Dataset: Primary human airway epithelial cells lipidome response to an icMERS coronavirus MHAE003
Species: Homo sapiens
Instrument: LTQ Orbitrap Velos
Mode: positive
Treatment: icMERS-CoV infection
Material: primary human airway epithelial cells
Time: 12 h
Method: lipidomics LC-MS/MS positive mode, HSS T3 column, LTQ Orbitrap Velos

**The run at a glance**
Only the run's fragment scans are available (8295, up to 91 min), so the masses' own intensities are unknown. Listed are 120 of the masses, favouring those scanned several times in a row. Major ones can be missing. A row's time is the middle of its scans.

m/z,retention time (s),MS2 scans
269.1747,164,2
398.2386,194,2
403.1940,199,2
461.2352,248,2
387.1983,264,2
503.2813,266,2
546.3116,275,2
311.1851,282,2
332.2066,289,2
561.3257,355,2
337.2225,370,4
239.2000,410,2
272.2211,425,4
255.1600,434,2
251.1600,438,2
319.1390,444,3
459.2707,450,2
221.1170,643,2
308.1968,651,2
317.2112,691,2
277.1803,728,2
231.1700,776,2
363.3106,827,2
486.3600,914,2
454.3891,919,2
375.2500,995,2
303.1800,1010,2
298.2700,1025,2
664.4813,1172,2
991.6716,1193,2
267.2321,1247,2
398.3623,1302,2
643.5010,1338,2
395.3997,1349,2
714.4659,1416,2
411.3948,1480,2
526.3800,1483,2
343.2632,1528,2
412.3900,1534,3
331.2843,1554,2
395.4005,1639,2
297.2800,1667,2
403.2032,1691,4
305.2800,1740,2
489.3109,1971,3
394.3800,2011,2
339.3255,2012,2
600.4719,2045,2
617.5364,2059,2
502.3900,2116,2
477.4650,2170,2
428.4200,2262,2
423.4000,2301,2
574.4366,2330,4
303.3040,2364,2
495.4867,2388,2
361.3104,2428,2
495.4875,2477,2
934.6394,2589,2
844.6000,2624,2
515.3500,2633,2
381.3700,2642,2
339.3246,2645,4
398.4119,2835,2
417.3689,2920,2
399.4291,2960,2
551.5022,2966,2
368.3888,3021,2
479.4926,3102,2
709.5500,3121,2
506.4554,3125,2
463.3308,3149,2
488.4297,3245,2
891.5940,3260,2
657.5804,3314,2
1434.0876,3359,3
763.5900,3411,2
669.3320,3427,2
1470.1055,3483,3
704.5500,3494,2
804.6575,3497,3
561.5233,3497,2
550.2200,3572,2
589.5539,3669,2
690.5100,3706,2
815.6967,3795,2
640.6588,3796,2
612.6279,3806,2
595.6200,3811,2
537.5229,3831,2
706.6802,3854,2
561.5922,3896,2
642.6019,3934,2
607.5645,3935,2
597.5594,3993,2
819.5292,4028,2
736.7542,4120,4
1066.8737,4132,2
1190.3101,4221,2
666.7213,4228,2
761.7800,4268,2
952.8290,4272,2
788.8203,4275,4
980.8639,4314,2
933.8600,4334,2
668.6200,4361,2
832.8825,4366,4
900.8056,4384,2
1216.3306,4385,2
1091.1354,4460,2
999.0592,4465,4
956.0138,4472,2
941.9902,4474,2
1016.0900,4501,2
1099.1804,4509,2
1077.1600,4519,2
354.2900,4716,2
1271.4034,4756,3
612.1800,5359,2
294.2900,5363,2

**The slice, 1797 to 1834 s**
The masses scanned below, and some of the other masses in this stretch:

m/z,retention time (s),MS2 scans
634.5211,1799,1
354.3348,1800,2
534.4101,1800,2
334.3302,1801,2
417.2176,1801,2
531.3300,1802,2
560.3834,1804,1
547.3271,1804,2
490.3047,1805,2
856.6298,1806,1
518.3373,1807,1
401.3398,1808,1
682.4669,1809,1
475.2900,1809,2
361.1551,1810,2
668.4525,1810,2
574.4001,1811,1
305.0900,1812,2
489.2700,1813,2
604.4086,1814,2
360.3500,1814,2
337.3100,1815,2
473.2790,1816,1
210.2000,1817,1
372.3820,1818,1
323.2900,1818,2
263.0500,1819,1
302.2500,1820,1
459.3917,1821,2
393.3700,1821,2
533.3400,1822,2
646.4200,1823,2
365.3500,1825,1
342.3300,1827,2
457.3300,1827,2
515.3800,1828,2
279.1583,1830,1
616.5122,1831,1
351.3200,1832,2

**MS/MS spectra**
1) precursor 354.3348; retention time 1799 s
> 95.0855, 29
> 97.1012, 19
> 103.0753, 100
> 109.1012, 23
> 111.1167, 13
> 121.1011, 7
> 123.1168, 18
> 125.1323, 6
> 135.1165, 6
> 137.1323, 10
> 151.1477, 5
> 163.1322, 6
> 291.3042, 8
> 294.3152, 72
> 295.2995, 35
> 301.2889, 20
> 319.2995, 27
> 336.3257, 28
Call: The ion is C22H44NO2+. Confidence 0.92.
Assigned peaks: 95.0855: C7H11+; 97.1012: C7H13+; 103.0753: C5H11O2+; 109.1012: C8H13+; 111.1167: C8H15+; 121.1011: C9H13+; 123.1168: C9H15+; 125.1323: C9H17+; 135.1165: C10H15+; 137.1323: C10H17+; 151.1477: C11H19+; 291.3042: C21H39+ loss of CH5NO2; 294.3152: C20H40N+ loss of C2H4O2; 295.2995: C20H39O+ loss of C2H5NO; 301.2889: C22H37+ loss of 2 H2O + NH3; 319.2995: C22H39O+ loss of H2O + NH3; 336.3257: C22H42NO+ loss of H2O

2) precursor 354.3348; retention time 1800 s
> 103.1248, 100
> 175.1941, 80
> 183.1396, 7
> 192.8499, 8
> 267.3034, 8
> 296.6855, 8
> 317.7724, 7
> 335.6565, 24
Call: The ion is C22H44NO2+. A better scan would help confirm this. Much of the strong signal is not assigned to this ion.

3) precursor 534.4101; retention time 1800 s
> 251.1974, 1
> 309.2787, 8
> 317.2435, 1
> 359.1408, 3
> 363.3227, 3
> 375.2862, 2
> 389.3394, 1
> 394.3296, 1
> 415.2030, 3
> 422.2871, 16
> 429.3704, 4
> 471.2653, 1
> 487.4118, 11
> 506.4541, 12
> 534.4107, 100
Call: Ion C30H57NNaO5+, likely [M+Na]+ of C30H57NO5; structure open. Confidence 0.76.
Assigned peaks: 251.1974: C14H28NaO2+; 309.2787: C20H37O2+; 317.2435: C19H34NaO2+; 363.3227: C22H44NaO2+; 375.2862: C22H40NaO3+; 422.2871: C22H41NNaO5+; 534.4107: C30H57NNaO5+ precursor

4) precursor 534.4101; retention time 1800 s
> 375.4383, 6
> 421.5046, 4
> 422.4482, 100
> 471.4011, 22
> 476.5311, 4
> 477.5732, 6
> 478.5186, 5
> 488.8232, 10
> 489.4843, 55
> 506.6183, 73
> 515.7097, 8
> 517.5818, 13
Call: Tentative composition C30H57NNaO5+. A better scan would help confirm this. Much of the strong signal is not assigned to this ion.

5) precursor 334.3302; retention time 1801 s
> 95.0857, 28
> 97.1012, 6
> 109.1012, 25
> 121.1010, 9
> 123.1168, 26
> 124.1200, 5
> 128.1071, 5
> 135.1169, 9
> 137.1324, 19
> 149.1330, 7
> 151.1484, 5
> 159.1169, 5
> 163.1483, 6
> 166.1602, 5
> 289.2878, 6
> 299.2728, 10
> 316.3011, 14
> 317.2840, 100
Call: Small ions: 123.1168 C9H15+, 121.1010 C9H13+, 109.1012 C8H13+, 97.1012 C7H13+, 95.0857 C7H11+. No confident formula. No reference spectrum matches.

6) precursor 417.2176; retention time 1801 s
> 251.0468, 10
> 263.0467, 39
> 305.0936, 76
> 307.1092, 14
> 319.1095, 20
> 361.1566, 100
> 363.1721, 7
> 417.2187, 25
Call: Losses from the precursor: C4H8 to 361.1566. Candidate ion formulas, none certain: C24H34O4P+, score 0.17; C26H29N2O3+, score 0.08. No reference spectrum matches.

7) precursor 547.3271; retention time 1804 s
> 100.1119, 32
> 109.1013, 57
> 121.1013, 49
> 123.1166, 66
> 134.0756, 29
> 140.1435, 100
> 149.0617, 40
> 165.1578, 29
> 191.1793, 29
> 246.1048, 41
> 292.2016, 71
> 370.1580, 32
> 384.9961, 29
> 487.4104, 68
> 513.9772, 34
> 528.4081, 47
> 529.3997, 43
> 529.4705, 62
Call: Small ions: 140.1435 C9H18N+, 123.1166 C9H15+, 121.1013 C9H13+, 109.1013 C8H13+, 100.1119 C6H14N+. No confident formula. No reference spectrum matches.

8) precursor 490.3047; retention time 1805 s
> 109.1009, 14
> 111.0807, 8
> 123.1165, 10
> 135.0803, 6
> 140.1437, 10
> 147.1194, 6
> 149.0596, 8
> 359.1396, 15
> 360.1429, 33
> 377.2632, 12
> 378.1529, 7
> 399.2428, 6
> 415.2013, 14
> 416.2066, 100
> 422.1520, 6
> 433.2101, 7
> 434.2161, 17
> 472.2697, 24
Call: Small ions: 140.1437 C9H18N+, 123.1165 C9H15+, 109.1009 C8H13+. No confident formula. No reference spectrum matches.

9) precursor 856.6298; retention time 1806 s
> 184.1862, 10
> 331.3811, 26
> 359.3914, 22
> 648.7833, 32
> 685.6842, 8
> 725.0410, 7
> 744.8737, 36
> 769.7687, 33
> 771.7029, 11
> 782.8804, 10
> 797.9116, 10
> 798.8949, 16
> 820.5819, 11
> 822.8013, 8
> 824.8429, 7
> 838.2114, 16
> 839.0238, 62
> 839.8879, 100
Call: Tentative composition C44H90NO14+. A better scan would help confirm this. Much of the strong signal is not assigned to this ion.

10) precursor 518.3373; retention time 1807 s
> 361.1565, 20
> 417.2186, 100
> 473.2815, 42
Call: Losses from the precursor: C2H7N to 473.2815. Candidate ion formulas, none certain: C32H44N3O3+, score 0.17. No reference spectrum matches.

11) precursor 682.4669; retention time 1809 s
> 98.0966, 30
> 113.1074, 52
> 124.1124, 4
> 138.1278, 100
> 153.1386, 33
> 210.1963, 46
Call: Small ions: 153.1386 C9H17N2+, 138.1278 C9H16N+, 113.1074 C6H13N2+, 98.0966 C6H12N+. No confident formula. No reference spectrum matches.

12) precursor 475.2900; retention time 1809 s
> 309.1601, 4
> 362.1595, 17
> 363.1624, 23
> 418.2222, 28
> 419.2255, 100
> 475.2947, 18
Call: Candidate ion formulas, none certain: C24H43O9+, score 0.26. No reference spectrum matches.

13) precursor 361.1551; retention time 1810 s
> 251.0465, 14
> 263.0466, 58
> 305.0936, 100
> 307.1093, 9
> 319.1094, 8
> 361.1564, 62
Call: Losses from the precursor: C4H8 to 305.0936. Candidate ion formulas, none certain: C20H26O4P+, score 0.50. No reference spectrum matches.

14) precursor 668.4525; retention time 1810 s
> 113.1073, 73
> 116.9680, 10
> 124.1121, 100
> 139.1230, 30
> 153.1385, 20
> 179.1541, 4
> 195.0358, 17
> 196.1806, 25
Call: Small ions: 153.1385 C9H17N2+, 139.1230 C8H15N2+, 124.1121 C8H14N+, 113.1073 C6H13N2+. No confident formula. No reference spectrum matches.

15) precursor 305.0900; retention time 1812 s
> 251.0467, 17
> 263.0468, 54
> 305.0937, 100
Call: Candidate ion formulas, none certain: C18H13N2O3+, score 0.10. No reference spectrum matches.

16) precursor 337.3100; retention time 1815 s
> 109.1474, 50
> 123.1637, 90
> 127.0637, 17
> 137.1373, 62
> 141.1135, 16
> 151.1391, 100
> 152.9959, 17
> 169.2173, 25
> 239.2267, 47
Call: The ion is C22H41O2+. A better scan would help confirm this. Much of the strong signal is not assigned to this ion.

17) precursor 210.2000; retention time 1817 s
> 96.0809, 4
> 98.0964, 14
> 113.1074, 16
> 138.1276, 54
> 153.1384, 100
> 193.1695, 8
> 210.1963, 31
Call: No confident formula. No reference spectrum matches.

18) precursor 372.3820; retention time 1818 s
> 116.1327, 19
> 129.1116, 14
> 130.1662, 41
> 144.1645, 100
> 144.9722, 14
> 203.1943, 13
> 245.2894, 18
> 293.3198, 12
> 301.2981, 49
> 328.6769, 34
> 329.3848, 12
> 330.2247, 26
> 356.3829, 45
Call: Tentative composition C23H50NO2+. A better scan would help confirm this.

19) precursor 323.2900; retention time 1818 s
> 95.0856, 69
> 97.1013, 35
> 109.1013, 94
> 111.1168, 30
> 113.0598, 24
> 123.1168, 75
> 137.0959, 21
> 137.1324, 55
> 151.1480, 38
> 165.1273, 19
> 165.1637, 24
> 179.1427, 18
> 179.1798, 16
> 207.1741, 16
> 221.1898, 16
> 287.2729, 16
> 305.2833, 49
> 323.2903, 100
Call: Small ions: 123.1168 C9H15+, 111.1168 C8H15+, 109.1013 C8H13+, 97.1013 C7H13+, 95.0856 C7H11+. No confident formula. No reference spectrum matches.

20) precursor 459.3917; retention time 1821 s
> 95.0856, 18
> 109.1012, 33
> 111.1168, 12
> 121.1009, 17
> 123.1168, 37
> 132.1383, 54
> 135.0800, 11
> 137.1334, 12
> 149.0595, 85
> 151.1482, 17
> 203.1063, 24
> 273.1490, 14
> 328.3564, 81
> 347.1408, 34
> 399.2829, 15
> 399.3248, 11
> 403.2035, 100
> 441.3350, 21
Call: Small ions: 151.1482 C11H19+, 137.1334 C10H17+, 132.1383 C7H18NO+, 123.1168 C9H15+, 121.1009 C9H13+, 111.1168 C8H15+, 109.1012 C8H13+, 95.0856 C7H11+. No confident formula. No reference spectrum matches.

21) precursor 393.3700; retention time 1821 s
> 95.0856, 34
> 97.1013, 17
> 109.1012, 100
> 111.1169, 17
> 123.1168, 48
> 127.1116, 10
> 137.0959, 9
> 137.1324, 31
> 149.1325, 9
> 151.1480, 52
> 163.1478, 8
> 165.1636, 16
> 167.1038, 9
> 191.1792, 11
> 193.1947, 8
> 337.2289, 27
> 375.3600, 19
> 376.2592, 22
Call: C26H49O2+ fits the precursor's mass; [M+H]+ of C26H48O2. Structure not assigned.
Assigned peaks: 95.0856: C7H11+; 97.1013: C7H13+; 109.1012: C8H13+; 111.1169: C8H15+; 123.1168: C9H15+; 127.1116: C8H15O+; 137.0959: C9H13O+; 137.1324: C10H17+; 149.1325: C11H17+; 151.1480: C11H19+; 163.1478: C12H19+; 165.1636: C12H21+; 191.1792: C14H23+; 193.1947: C14H25+; 375.3600: C26H47O+ loss of H2O

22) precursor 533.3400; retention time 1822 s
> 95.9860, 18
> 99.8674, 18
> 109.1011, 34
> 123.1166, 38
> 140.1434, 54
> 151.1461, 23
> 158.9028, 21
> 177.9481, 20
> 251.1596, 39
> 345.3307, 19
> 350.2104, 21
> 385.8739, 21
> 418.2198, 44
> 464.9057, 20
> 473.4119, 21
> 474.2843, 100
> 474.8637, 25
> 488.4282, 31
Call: Small ions: 140.1434 C9H18N+, 123.1166 C9H15+, 109.1011 C8H13+. No confident formula. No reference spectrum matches.

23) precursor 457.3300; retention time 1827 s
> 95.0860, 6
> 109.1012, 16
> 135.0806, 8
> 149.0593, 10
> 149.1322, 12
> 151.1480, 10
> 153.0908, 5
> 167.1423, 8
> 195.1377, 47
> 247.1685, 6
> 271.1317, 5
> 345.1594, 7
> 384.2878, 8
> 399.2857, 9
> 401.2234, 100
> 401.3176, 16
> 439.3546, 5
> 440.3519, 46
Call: Tentative composition C29H45O4+. A better scan would help confirm this.

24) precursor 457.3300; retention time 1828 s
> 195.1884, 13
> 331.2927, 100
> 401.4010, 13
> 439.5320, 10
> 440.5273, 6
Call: Tentative composition C29H45O4+. A better scan would help confirm this. Much of the strong signal is not assigned to this ion.

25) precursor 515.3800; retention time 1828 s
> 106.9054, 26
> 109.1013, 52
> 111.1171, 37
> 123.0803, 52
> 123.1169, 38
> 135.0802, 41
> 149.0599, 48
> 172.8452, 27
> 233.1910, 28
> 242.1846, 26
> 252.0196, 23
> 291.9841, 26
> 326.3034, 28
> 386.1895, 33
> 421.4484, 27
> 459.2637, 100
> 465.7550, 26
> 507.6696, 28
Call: Small ions: 123.1169 C9H15+, 111.1171 C8H15+, 109.1013 C8H13+. No confident formula. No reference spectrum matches.

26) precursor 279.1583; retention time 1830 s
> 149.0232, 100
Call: [M+H]+ of C16H22O4; a weak lead is Dibutyl phthalate, CCCCOC(=O)c1ccccc1C(=O)OCCCC or something close to it. Confidence 0.52. Likely class: Benzene and substituted derivatives.
Assigned peaks: 149.0232: C8H5O3+

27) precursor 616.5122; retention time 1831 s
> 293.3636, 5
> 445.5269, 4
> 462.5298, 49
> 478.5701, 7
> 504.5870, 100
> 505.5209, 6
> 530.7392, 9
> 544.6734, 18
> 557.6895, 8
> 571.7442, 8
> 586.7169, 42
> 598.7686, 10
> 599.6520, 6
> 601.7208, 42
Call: Likely inorganic or metal-containing ion. Confidence 0.65.

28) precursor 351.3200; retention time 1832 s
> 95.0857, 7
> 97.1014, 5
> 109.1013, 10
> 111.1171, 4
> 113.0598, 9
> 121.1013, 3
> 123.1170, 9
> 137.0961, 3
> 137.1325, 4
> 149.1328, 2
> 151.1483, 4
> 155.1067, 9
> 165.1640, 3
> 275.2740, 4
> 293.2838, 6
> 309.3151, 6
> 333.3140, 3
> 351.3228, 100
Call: Small ions: 151.1483 C11H19+, 149.1328 C11H17+, 137.1325 C10H17+, 123.1170 C9H15+, 121.1013 C9H13+, 111.1171 C8H15+, 109.1013 C8H13+, 97.1014 C7H13+, 95.0857 C7H11+. No confident formula. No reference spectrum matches.

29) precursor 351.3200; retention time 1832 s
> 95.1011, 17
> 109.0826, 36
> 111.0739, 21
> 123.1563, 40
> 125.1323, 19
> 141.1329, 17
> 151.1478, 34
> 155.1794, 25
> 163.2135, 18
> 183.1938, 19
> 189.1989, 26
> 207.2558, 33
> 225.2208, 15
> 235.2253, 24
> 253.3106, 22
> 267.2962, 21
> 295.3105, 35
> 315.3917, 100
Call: Small ions: 151.1478 C11H19+, 125.1323 C9H17+. No confident formula. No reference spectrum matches.

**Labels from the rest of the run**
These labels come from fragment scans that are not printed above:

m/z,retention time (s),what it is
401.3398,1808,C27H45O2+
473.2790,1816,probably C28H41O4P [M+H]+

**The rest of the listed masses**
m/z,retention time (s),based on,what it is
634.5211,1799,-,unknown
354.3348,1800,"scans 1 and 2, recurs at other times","C22H44NO2+ (perhaps background, or a peak's tail)"
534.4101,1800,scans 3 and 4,probably C30H57NO5 [M+Na]+
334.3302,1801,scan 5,unknown
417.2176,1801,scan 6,unknown
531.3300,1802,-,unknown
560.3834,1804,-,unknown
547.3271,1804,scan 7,unknown
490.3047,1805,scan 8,unknown
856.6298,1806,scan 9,tentatively C44H90NO14+ (the spectrum may be mixed)
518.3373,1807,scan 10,unknown
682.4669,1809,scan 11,unknown
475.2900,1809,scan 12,unknown
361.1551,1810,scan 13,unknown
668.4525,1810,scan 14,unknown
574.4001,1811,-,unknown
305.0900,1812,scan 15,unknown
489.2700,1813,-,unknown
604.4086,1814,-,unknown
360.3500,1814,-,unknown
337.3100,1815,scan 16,probably C22H41O2+ (the spectrum may be mixed)
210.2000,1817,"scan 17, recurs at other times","unknown (perhaps background, or a peak's tail)"
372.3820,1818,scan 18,tentatively C23H50NO2+
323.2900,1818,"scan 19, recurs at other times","unknown (perhaps background, or a peak's tail)"
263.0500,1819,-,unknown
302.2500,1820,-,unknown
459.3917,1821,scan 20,unknown
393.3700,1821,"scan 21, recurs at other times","probably C26H48O2 [M+H]+ (perhaps background, or a peak's tail)"
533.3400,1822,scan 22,unknown
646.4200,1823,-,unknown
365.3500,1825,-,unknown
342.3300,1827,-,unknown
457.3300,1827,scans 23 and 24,tentatively C29H45O4+
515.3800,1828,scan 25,unknown
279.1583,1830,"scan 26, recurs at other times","tentatively Dibutyl phthalate or an isomer, C16H22O4 [M+H]+, usually a lab contaminant (perhaps background, or a peak's tail)"
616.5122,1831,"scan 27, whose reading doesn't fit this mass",unknown
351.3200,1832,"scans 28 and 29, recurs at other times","unknown (perhaps background, or a peak's tail)"